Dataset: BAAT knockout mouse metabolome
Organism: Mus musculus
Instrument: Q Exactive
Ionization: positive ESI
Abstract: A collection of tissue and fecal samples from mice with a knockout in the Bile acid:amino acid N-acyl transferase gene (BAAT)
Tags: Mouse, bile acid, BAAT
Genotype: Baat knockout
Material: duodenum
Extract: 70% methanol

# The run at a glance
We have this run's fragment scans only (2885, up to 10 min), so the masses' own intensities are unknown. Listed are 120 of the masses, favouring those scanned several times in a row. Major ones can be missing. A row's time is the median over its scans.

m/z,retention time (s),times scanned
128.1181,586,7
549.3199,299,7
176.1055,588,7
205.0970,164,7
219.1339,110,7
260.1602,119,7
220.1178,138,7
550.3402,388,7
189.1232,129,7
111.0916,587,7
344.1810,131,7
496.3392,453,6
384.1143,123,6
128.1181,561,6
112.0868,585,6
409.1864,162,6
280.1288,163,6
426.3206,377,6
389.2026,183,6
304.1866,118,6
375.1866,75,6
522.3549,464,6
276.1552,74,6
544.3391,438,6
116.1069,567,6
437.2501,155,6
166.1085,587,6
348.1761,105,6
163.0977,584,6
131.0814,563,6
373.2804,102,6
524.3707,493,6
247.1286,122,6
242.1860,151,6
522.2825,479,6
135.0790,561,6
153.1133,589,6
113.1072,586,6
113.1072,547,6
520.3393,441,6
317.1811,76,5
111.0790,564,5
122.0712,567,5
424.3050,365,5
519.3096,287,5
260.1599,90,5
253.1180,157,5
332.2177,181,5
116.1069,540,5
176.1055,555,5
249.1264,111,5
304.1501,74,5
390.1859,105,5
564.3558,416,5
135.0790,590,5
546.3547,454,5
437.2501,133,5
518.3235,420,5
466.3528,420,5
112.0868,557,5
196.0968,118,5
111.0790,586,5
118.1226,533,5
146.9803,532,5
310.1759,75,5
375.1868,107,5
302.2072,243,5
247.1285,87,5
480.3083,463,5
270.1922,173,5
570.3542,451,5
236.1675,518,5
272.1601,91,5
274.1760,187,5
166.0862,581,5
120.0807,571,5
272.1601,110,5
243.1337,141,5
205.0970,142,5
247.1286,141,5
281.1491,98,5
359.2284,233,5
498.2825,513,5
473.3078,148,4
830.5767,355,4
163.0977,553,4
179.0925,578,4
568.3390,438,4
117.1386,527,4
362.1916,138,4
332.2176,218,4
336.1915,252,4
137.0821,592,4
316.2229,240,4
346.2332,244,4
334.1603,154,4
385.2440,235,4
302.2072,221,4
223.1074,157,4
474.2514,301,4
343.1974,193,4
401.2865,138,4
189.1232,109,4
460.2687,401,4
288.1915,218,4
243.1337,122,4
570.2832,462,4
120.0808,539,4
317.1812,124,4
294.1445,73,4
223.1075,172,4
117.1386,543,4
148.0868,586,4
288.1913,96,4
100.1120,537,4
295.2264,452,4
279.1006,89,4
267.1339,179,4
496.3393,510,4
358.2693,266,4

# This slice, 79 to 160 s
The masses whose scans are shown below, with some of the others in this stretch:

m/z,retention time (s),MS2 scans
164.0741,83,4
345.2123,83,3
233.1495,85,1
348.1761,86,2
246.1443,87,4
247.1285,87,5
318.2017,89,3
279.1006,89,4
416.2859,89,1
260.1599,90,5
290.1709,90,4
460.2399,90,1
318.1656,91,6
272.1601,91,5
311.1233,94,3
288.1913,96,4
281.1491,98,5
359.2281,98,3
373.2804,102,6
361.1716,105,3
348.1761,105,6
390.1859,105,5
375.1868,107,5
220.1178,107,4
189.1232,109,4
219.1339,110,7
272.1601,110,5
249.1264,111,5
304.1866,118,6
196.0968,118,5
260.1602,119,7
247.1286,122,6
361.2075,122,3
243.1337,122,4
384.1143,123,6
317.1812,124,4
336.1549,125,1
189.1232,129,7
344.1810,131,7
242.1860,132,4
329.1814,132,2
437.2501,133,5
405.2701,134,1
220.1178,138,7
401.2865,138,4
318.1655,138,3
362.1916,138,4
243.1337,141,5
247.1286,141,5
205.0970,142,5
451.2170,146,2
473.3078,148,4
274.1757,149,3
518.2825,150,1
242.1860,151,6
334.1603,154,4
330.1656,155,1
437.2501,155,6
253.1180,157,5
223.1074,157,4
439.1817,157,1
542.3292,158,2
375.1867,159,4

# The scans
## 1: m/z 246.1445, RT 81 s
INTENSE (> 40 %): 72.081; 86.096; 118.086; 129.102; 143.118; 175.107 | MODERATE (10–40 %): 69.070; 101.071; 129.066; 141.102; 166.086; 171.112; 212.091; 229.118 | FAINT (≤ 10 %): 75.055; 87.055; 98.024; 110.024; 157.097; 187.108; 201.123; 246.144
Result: Ion C10H20N3O4+, likely [M+H]+ of C10H19N3O4; structure open.
Annotated peaks:
246.144 C10H20N3O4+ (precursor)
229.118 C10H17N2O4+ (loss of NH3)
201.123 C9H17N2O3+ (loss of CH3NO)
187.108 C8H15N2O3+ (loss of C2H5NO)
175.107 C7H15N2O3+ (loss of C3H5NO)
171.112 C8H15N2O2+ (loss of C2H5NO2)
166.086 C9H12NO2+
157.097 C7H13N2O2+ (loss of C3H7NO2)
143.118 C7H15N2O+
141.102 C7H13N2O+
129.102 C6H13N2O+
129.066 C5H9N2O2+
118.086 C5H12NO2+
110.024 C5H4NO2+
101.071 C4H9N2O+
98.024 C4H4NO2+
87.055 C3H7N2O+
86.096 C5H12N+
75.055 C2H7N2O+
72.081 C4H10N+
69.070 C5H9+

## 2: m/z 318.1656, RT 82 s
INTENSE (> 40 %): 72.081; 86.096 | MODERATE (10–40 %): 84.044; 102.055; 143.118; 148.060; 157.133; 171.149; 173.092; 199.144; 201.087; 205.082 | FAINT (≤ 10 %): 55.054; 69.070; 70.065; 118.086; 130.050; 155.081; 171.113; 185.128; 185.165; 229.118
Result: Ion C13H24N3O6+, likely [M+H]+ of C13H23N3O6; structure open.
Annotated peaks:
229.118 C10H17N2O4+ (loss of C3H7NO2)
205.082 C7H13N2O5+
201.087 C8H13N2O4+
199.144 C10H19N2O2+
185.165 C10H21N2O+
185.128 C9H17N2O2+
173.092 C7H13N2O3+
171.149 C9H19N2O+
171.113 C8H15N2O2+
157.133 C8H17N2O+
155.081 C7H11N2O2+
148.060 C5H10NO4+
143.118 C7H15N2O+
130.050 C5H8NO3+
118.086 C5H12NO2+
102.055 C4H8NO2+
86.096 C5H12N+
84.044 C4H6NO+
72.081 C4H10N+
70.065 C4H8N+
69.070 C5H9+
55.054 C4H7+
Possible structures for C13H23N3O6 [M+H]+ (probability):
Ala-Val-Glu, CC(N)C(=O)NC(C(=O)NC(CCC(=O)O)C(=O)O)C(C)C: 0.09
Val-Ala-Glu, CC(NC(=O)C(N)C(C)C)C(=O)NC(CCC(=O)O)C(=O)O: 0.07
Gly-Ile-Glu, CCC(C)C(NC(=O)CN)C(=O)NC(CCC(=O)O)C(=O)O: 0.03
none of these: 0.81

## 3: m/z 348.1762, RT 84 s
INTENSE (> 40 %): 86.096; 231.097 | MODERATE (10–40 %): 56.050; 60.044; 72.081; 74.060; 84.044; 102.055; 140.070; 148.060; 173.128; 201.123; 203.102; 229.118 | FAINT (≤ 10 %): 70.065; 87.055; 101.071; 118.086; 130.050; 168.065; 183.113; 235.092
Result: Ion C14H26N3O7+, likely [M+H]+ of C14H25N3O7; structure open.
Annotated peaks:
235.092 C8H15N2O6+
231.097 C9H15N2O5+
229.118 C10H17N2O4+
203.102 C8H15N2O4+
201.123 C9H17N2O3+
183.113 C9H15N2O2+
173.128 C8H17N2O2+
168.065 C8H10NO3+
148.060 C5H10NO4+
140.070 C7H10NO2+
130.050 C5H8NO3+
118.086 C5H12NO2+
102.055 C4H8NO2+
101.071 C4H9N2O+
87.055 C3H7N2O+
86.096 C5H12N+
84.044 C4H6NO+
74.060 C3H8NO+
72.081 C4H10N+
70.065 C4H8N+
60.044 C2H6NO+
56.050 C3H6N+

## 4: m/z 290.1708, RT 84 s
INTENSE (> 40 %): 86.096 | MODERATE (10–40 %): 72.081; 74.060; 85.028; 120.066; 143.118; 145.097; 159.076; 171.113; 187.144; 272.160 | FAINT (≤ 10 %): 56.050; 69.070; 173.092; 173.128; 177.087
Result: Ion C12H24N3O5+, likely [M+H]+ of C12H23N3O5; structure open.
Annotated peaks:
272.160 C12H22N3O4+ (loss of H2O)
187.144 C9H19N2O2+
177.087 C6H13N2O4+
173.128 C8H17N2O2+
173.092 C7H13N2O3+
171.113 C8H15N2O2+
159.076 C6H11N2O3+
145.097 C6H13N2O2+
143.118 C7H15N2O+
120.066 C4H10NO3+
86.096 C5H12N+
85.028 C4H5O2+
74.060 C3H8NO+
72.081 C4H10N+
69.070 C5H9+
56.050 C3H6N+
Possible structures for C12H23N3O5 [M+H]+ (probability):
Gly-Ile-Thr, CCC(C)C(NC(=O)CN)C(=O)NC(C(=O)O)C(C)O: 0.23
Gly-Leu-Thr, CC(C)CC(NC(=O)CN)C(=O)NC(C(=O)O)C(C)O: 0.05
none of these: 0.72

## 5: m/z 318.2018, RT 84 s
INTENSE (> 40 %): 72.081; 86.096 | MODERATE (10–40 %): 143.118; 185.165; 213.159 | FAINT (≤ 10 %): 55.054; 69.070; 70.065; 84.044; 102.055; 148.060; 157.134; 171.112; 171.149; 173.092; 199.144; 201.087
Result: Ion C14H28N3O5+, likely [M+H]+ of C14H27N3O5; structure open.
Annotated peaks:
213.159 C11H21N2O2+
201.087 C8H13N2O4+
199.144 C10H19N2O2+
185.165 C10H21N2O+
173.092 C7H13N2O3+
171.149 C9H19N2O+
171.112 C8H15N2O2+
157.134 C8H17N2O+
148.060 C5H10NO4+
143.118 C7H15N2O+
102.055 C4H8NO2+
86.096 C5H12N+
84.044 C4H6NO+
72.081 C4H10N+
70.065 C4H8N+
69.070 C5H9+
55.054 C4H7+
Possible structures for C14H27N3O5 [M+H]+ (probability):
Val-Ile-Ser, CCC(C)C(NC(=O)C(N)C(C)C)C(=O)NC(CO)C(=O)O: 0.13
Val-Leu-Ser, CC(C)CC(NC(=O)C(N)C(C)C)C(=O)NC(CO)C(=O)O: 0.06
Ile-Val-Ser, CCC(C)C(N)C(=O)NC(C(=O)NC(CO)C(=O)O)C(C)C: 0.06
Leu-Val-Ser, CC(C)CC(N)C(=O)NC(C(=O)NC(CO)C(=O)O)C(C)C: 0.03
none of these: 0.72

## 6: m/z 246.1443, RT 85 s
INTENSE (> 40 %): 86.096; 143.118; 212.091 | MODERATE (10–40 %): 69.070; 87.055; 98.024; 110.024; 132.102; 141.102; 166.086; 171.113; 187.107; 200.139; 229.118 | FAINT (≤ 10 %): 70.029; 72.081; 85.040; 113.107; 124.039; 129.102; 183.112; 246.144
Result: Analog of aspartylleucine (CC(C)CC(NC(=O)C(N)CC(=O)O)C(=O)O); mass difference -0.9840, +HN -O. Formula C10H19N3O4, [M+H]+. Treat the relationship as a lead only.
Annotated peaks:
246.144 C10H20N3O4+ (precursor)
229.118 C10H17N2O4+ (loss of NH3)
200.139 C9H18N3O2+ (loss of CH2O2)
187.107 C8H15N2O3+ (loss of C2H5NO)
183.112 C9H15N2O2+ (loss of CH5NO2)
166.086 C9H12NO2+
143.118 C7H15N2O+
141.102 C7H13N2O+
132.102 C6H14NO2+
129.102 C6H13N2O+
124.039 C6H6NO2+
113.107 C6H13N2+
110.024 C5H4NO2+
98.024 C4H4NO2+
87.055 C3H7N2O+
86.096 C5H12N+
85.040 C3H5N2O+
72.081 C4H10N+
70.029 C3H4NO+
69.070 C5H9+

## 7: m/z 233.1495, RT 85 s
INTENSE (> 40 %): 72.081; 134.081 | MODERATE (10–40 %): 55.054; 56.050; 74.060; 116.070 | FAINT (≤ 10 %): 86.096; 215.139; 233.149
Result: Ion C10H21N2O4+, likely [M+H]+ of C10H20N2O4; structure open. Class: Carboxylic acids and derivatives.
Annotated peaks:
233.149 C10H21N2O4+ (precursor)
215.139 C10H19N2O3+ (loss of H2O)
134.081 C5H12NO3+ (loss of C5H9NO)
116.070 C5H10NO2+
86.096 C5H12N+
74.060 C3H8NO+
72.081 C4H10N+
56.050 C3H6N+
55.054 C4H7+
Possible structures for C10H20N2O4 [M+H]+ (probability):
COC(=O)C(NC(=O)C(N)C(C)C)C(C)O (in silico): 0.20
none of these: 0.80

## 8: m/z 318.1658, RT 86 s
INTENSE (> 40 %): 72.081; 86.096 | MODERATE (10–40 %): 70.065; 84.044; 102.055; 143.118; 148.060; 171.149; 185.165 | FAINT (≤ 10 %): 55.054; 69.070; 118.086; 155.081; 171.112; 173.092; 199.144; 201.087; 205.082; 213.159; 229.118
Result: Ion C13H24N3O6+, likely [M+H]+ of C13H23N3O6; structure open.
Annotated peaks:
229.118 C10H17N2O4+ (loss of C3H7NO2)
213.159 C11H21N2O2+
205.082 C7H13N2O5+
201.087 C8H13N2O4+
199.144 C10H19N2O2+
185.165 C10H21N2O+
173.092 C7H13N2O3+
171.149 C9H19N2O+
171.112 C8H15N2O2+
155.081 C7H11N2O2+
148.060 C5H10NO4+
143.118 C7H15N2O+
118.086 C5H12NO2+
102.055 C4H8NO2+
86.096 C5H12N+
84.044 C4H6NO+
72.081 C4H10N+
70.065 C4H8N+
69.070 C5H9+
55.054 C4H7+
Possible structures for C13H23N3O6 [M+H]+ (probability):
Ala-Val-Glu, CC(N)C(=O)NC(C(=O)NC(CCC(=O)O)C(=O)O)C(C)C: 0.09
Val-Ala-Glu, CC(NC(=O)C(N)C(C)C)C(=O)NC(CCC(=O)O)C(=O)O: 0.07
Gly-Ile-Glu, CCC(C)C(NC(=O)CN)C(=O)NC(CCC(=O)O)C(=O)O: 0.03
none of these: 0.81

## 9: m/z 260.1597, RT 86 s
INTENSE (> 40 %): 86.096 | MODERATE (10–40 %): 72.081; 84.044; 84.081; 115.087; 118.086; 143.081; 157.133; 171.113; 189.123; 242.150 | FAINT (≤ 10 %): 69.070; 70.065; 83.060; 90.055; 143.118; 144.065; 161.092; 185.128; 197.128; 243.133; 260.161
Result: Ion C11H22N3O4+, likely [M+H]+ of C11H21N3O4; structure open. Class: Carboxylic acids and derivatives.
Annotated peaks:
260.161 C11H22N3O4+ (precursor)
243.133 C11H19N2O4+ (loss of NH3)
242.150 C11H20N3O3+ (loss of H2O)
197.128 C10H17N2O2+ (loss of CH5NO2)
189.123 C8H17N2O3+ (loss of C3H5NO)
185.128 C9H17N2O2+ (loss of C2H5NO2)
171.113 C8H15N2O2+ (loss of C3H7NO2)
161.092 C6H13N2O3+ (loss of C5H9NO)
157.133 C8H17N2O+
144.065 C6H10NO3+
143.118 C7H15N2O+
143.081 C6H11N2O2+
118.086 C5H12NO2+
115.087 C5H11N2O+
90.055 C3H8NO2+
86.096 C5H12N+
84.081 C5H10N+
84.044 C4H6NO+
83.060 C4H7N2+
72.081 C4H10N+
70.065 C4H8N+
69.070 C5H9+
Possible structures for C11H21N3O4 [M+H]+ (probability):
Gln-Ile, CCC(C)C(NC(=O)C(N)CCC(N)=O)C(=O)O: 0.12
none of these: 0.88

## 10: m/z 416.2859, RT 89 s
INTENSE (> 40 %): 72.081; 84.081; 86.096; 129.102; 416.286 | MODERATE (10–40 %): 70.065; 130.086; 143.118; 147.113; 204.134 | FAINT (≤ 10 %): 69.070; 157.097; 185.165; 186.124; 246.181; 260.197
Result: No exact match. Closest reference: leucylvalyllysine, CC(C)CC(N)C(=O)NC(C(=O)NC(CCCCN)C(=O)O)C(C)C ([M+H]+ 359.2653), shifted by +57.0215 (+C2H3NO). Likely C19H37N5O5, observed as [M+H]+. Treat the relationship as a lead only.
Annotated peaks:
416.286 C19H38N5O5+ (precursor)
260.197 C12H26N3O3+
246.181 C11H24N3O3+
204.134 C8H18N3O3+
186.124 C8H16N3O2+
185.165 C10H21N2O+
147.113 C6H15N2O2+
143.118 C7H15N2O+
130.086 C6H12NO2+
129.102 C6H13N2O+
86.096 C5H12N+
84.081 C5H10N+
72.081 C4H10N+
70.065 C4H8N+

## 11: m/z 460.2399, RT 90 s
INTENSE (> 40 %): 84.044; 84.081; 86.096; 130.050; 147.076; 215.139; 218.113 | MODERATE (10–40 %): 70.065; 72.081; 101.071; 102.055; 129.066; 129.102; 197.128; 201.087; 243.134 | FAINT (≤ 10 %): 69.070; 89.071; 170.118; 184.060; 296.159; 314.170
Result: Ion C19H34N5O8+, likely [M+H]+ of C19H33N5O8; structure open.
Annotated peaks:
314.170 C14H24N3O5+
296.159 C14H22N3O4+
243.134 C11H19N2O4+
218.113 C8H16N3O4+
215.139 C10H19N2O3+
201.087 C8H13N2O4+
197.128 C10H17N2O2+
184.060 C8H10NO4+
170.118 C9H16NO2+
147.076 C5H11N2O3+
130.050 C5H8NO3+
129.102 C6H13N2O+
129.066 C5H9N2O2+
102.055 C4H8NO2+
101.071 C4H9N2O+
89.071 C3H9N2O+
86.096 C5H12N+
84.081 C5H10N+
84.044 C4H6NO+
72.081 C4H10N+
70.065 C4H8N+
69.070 C5H9+
Possible structures for C19H33N5O8 [M+H]+ (probability):
CCC(C)C(NC(=O)C(N)CCC(=O)O)C(=O)NC(C)C(=O)NC(CCC(N)=O)C(=O)O (in silico): 0.16
none of these: 0.84

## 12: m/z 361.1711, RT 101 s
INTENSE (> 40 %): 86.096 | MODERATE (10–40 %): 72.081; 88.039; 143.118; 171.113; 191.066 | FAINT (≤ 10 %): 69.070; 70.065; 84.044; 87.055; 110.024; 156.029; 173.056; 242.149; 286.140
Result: Ion C14H25N4O7+, likely [M+H]+ of C14H24N4O7; structure open.
Annotated peaks:
286.140 C12H20N3O5+ (loss of C2H5NO2)
242.149 C11H20N3O3+
191.066 C6H11N2O5+
173.056 C6H9N2O4+
171.113 C8H15N2O2+
156.029 C6H6NO4+
143.118 C7H15N2O+
110.024 C5H4NO2+
88.039 C3H6NO2+
87.055 C3H7N2O+
86.096 C5H12N+
84.044 C4H6NO+
72.081 C4H10N+
70.065 C4H8N+
69.070 C5H9+

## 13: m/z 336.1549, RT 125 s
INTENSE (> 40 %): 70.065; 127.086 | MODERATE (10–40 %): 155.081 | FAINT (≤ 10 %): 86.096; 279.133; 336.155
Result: Likely Gly-Pro-Tyr, NCC(=O)N1CCCC1C(=O)NC(Cc1ccc(O)cc1)C(=O)O or a close isomer (C16H21N3O5, [M+H]+).
Annotated peaks:
336.155 C16H22N3O5+ (precursor)
279.133 C14H19N2O4+ (loss of C2H3NO)
155.081 C7H11N2O2+
127.086 C6H11N2O+
86.096 C5H12N+
70.065 C4H8N+

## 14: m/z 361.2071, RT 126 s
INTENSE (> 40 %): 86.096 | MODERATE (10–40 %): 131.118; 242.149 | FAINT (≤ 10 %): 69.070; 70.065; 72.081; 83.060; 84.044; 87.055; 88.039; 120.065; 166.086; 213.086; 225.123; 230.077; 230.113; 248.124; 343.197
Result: Ion C15H29N4O6+, likely [M+H]+ of C15H28N4O6; structure open.
Annotated peaks:
343.197 C15H27N4O5+ (loss of H2O)
248.124 C9H18N3O5+
242.149 C11H20N3O3+
230.113 C9H16N3O4+
230.077 C8H12N3O5+
225.123 C11H17N2O3+
213.086 C9H13N2O4+
166.086 C9H12NO2+
131.118 C6H15N2O+
120.065 C4H10NO3+
88.039 C3H6NO2+
87.055 C3H7N2O+
86.096 C5H12N+
84.044 C4H6NO+
83.060 C4H7N2+
72.081 C4H10N+
70.065 C4H8N+
69.070 C5H9+
Possible structures for C15H28N4O6 [M+H]+ (probability):
Ile-Gln-Thr, CCC(C)C(N)C(=O)NC(CCC(N)=O)C(=O)NC(C(=O)O)C(C)O: 0.24
Leu-Gln-Thr, CC(C)CC(N)C(=O)NC(CCC(N)=O)C(=O)NC(C(=O)O)C(C)O: 0.07
none of these: 0.69

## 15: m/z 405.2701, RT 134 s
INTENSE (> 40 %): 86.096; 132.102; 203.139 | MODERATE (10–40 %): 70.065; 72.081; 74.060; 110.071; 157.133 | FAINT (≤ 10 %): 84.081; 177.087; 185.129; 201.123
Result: The ion is C18H37N4O6+.
Annotated peaks:
203.139 C9H19N2O3+
201.123 C9H17N2O3+
185.129 C9H17N2O2+
177.087 C6H13N2O4+
157.133 C8H17N2O+
132.102 C6H14NO2+
110.071 C5H8N3+
86.096 C5H12N+
84.081 C5H10N+
74.060 C3H8NO+
72.081 C4H10N+
70.065 C4H8N+

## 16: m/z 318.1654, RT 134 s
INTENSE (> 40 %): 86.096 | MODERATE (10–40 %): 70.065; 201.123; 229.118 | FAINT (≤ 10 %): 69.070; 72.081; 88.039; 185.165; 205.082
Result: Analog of Leu-Glu (CC(C)CC(N)C(=O)NC(CCC(=O)O)C(=O)O); mass difference +57.0215, +C2H3NO. So [M+H]+ of C13H23N3O6. Treat the relationship as a lead only.
Annotated peaks:
205.082 C7H13N2O5+
86.096 C5H12N+
72.081 C4H10N+
70.065 C4H8N+
69.070 C5H9+

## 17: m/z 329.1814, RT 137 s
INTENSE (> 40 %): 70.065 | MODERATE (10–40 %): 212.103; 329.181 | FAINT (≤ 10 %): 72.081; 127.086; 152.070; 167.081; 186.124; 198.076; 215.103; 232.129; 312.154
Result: Ion C14H25N4O5+, likely [M+H]+ of C14H24N4O5; structure open.
Annotated peaks:
329.181 C14H25N4O5+ (precursor)
312.154 C14H22N3O5+ (loss of NH3)
232.129 C9H18N3O4+ (loss of C5H7NO)
215.103 C9H15N2O4+
212.103 C9H14N3O3+
198.076 C9H12NO4+
186.124 C8H16N3O2+
167.081 C8H11N2O2+
152.070 C8H10NO2+
127.086 C6H11N2O+
72.081 C4H10N+
70.065 C4H8N+
Possible structures for C14H24N4O5 [M+H]+ (probability):
Pro-Asn-Val, CC(C)C(NC(=O)C(CC(N)=O)NC(=O)C1CCCN1)C(=O)O: 0.23
none of these: 0.77

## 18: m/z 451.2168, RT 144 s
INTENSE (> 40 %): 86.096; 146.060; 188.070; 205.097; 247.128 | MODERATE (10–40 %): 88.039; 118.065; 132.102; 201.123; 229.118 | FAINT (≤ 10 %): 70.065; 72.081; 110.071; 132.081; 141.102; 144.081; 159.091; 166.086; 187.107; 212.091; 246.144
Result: Small ions: 144.081 C10H10N+, 141.102 C7H13N2O+, 132.102 C6H14NO2+, 118.065 C8H8N+, 110.071 C5H8N3+, 88.039 C3H6NO2+, 86.096 C5H12N+, 70.065 C4H8N+. Possible markers: 86.096 (leucine or isoleucine immonium). No formula scored well. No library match.

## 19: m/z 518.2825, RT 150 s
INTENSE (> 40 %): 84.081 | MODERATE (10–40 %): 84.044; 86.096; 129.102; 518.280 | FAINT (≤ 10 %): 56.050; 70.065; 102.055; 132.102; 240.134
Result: The ion is C22H40N5O9+.
Annotated peaks:
518.280 C22H40N5O9+ (precursor)
240.134 C11H18N3O3+
132.102 C6H14NO2+
129.102 C6H13N2O+
102.055 C4H8NO2+
86.096 C5H12N+
84.081 C5H10N+
84.044 C4H6NO+
70.065 C4H8N+
56.050 C3H6N+

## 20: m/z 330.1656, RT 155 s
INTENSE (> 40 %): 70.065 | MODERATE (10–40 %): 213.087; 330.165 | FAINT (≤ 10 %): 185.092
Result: Ion C14H24N3O6+, likely [M+H]+ of C14H23N3O6; structure open.
Annotated peaks:
330.165 C14H24N3O6+ (precursor)
213.087 C9H13N2O4+
185.092 C8H13N2O3+
70.065 C4H8N+
Possible structures for C14H23N3O6 [M+H]+ (probability):
Pro-Asp-Val, CC(C)C(NC(=O)C(CC(=O)O)NC(=O)C1CCCN1)C(=O)O: 0.48
none of these: 0.52

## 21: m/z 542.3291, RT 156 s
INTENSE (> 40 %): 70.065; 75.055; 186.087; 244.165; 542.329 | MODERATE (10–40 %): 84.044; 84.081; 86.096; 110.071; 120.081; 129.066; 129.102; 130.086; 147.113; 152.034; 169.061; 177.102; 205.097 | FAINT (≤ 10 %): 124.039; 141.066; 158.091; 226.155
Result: Ion C24H44N7O7+, likely [M+H]+ of C24H43N7O7; structure open.
Annotated peaks:
542.329 C24H44N7O7+ (precursor)
244.165 C11H22N3O3+
226.155 C11H20N3O2+
205.097 C11H13N2O2+
186.087 C7H12N3O3+
177.102 C10H13N2O+
169.061 C7H9N2O3+
152.034 C7H6NO3+
147.113 C6H15N2O2+
141.066 C6H9N2O2+
130.086 C6H12NO2+
129.102 C6H13N2O+
129.066 C5H9N2O2+
124.039 C6H6NO2+
120.081 C8H10N+
110.071 C5H8N3+
86.096 C5H12N+
84.081 C5H10N+
84.044 C4H6NO+
75.055 C2H7N2O+
70.065 C4H8N+

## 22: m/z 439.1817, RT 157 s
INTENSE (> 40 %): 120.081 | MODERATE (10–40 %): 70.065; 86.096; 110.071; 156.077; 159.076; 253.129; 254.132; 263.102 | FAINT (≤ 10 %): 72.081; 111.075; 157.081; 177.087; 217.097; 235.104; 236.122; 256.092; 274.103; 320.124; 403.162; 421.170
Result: Ion C19H27N4O8+, likely [M+H]+ of C19H26N4O8; structure open. Class: Polypeptides.
Annotated peaks:
421.170 C19H25N4O7+ (loss of H2O)
403.162 C19H23N4O6+ (loss of 2 H2O)
320.124 C15H18N3O5+
274.103 C10H16N3O6+
263.102 C13H15N2O4+
256.092 C10H14N3O5+
253.129 C11H17N4O3+
217.097 C12H13N2O2+
177.087 C6H13N2O4+
159.076 C6H11N2O3+
156.077 C6H10N3O2+
120.081 C8H10N+
110.071 C5H8N3+
86.096 C5H12N+
72.081 C4H10N+
70.065 C4H8N+
Possible structures for C19H26N4O8 [M+H]+ (probability):
CC(O)C(NC(=O)CNC(=O)C(CC(=O)O)NC(=O)C(N)Cc1ccccc1)C(=O)O (in silico): 0.20
none of these: 0.80

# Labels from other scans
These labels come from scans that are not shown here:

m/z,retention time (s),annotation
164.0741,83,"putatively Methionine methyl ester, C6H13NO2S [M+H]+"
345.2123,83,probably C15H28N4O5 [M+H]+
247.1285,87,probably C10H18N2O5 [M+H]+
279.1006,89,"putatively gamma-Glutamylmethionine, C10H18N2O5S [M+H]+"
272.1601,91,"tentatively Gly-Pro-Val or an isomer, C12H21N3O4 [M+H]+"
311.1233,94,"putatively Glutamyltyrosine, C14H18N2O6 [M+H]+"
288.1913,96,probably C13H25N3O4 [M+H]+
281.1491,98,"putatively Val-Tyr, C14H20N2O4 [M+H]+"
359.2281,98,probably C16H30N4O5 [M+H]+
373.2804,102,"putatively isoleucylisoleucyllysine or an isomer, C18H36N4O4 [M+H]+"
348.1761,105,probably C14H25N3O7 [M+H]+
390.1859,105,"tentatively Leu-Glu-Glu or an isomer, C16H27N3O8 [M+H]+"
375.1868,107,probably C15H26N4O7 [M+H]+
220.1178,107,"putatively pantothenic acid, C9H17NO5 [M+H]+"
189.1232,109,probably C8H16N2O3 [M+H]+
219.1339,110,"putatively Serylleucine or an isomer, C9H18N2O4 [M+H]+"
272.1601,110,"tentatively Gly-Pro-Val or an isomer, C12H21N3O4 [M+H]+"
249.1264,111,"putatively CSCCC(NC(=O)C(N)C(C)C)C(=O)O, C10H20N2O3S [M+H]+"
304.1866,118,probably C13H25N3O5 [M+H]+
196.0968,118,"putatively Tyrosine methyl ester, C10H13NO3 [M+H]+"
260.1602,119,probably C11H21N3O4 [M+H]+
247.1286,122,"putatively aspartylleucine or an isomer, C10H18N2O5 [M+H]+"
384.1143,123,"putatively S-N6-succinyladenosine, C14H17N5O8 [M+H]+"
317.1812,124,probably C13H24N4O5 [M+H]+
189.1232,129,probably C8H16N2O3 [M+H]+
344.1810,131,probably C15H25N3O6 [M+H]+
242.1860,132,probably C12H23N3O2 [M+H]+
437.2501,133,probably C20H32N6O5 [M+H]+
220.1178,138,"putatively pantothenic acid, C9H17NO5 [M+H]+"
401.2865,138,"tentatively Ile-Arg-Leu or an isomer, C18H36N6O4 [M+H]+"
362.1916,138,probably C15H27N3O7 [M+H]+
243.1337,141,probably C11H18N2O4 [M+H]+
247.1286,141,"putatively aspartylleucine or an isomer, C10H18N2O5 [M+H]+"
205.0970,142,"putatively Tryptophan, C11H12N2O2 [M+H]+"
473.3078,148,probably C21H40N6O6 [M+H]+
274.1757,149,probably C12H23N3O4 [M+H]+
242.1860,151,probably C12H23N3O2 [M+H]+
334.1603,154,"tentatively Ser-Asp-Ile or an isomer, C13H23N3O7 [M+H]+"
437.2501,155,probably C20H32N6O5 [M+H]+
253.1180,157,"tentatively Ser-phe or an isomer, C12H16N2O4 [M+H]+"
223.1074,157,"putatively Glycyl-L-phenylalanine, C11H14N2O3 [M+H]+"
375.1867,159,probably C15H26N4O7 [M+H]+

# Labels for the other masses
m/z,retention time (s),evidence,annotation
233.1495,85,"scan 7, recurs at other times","probably C10H20N2O4 [M+H]+ (perhaps background, or a peak's tail)"
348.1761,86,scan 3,probably C14H25N3O7 [M+H]+
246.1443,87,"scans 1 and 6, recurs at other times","probably C10H19N3O4 [M+H]+ (perhaps background, or a peak's tail)"
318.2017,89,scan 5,probably C14H27N3O5 [M+H]+
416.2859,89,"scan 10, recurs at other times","probably C19H37N5O5 [M+H]+ (perhaps background, or a peak's tail)"
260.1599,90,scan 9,probably C11H21N3O4 [M+H]+
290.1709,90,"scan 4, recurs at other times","probably C12H23N3O5 [M+H]+ (perhaps background, or a peak's tail)"
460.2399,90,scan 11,probably C19H33N5O8 [M+H]+
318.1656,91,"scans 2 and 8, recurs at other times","probably C13H23N3O6 [M+H]+ (perhaps background, or a peak's tail)"
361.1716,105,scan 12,probably C14H24N4O7 [M+H]+
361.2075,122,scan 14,probably C15H28N4O6 [M+H]+
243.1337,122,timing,probably [M+H-NH3]+ of the molecule that gives 260.1602 (C11H21N3O4)
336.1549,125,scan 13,"likely Gly-Pro-Tyr or an isomer, C16H21N3O5 [M+H]+"
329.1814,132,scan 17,probably C14H24N4O5 [M+H]+
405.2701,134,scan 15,C18H37N4O6+
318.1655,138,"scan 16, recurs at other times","probably C13H23N3O6 [M+H]+ (perhaps background, or a peak's tail)"
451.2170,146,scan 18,unknown
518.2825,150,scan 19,C22H40N5O9+
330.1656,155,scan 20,probably C14H23N3O6 [M+H]+
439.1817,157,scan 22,probably C19H26N4O8 [M+H]+
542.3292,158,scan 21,probably C24H43N7O7 [M+H]+

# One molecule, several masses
- At 119 s, 2 masses probably come from one molecule, C11H21N3O4: 260.1602 [M+H]+ and 243.1337 [M+H-NH3]+.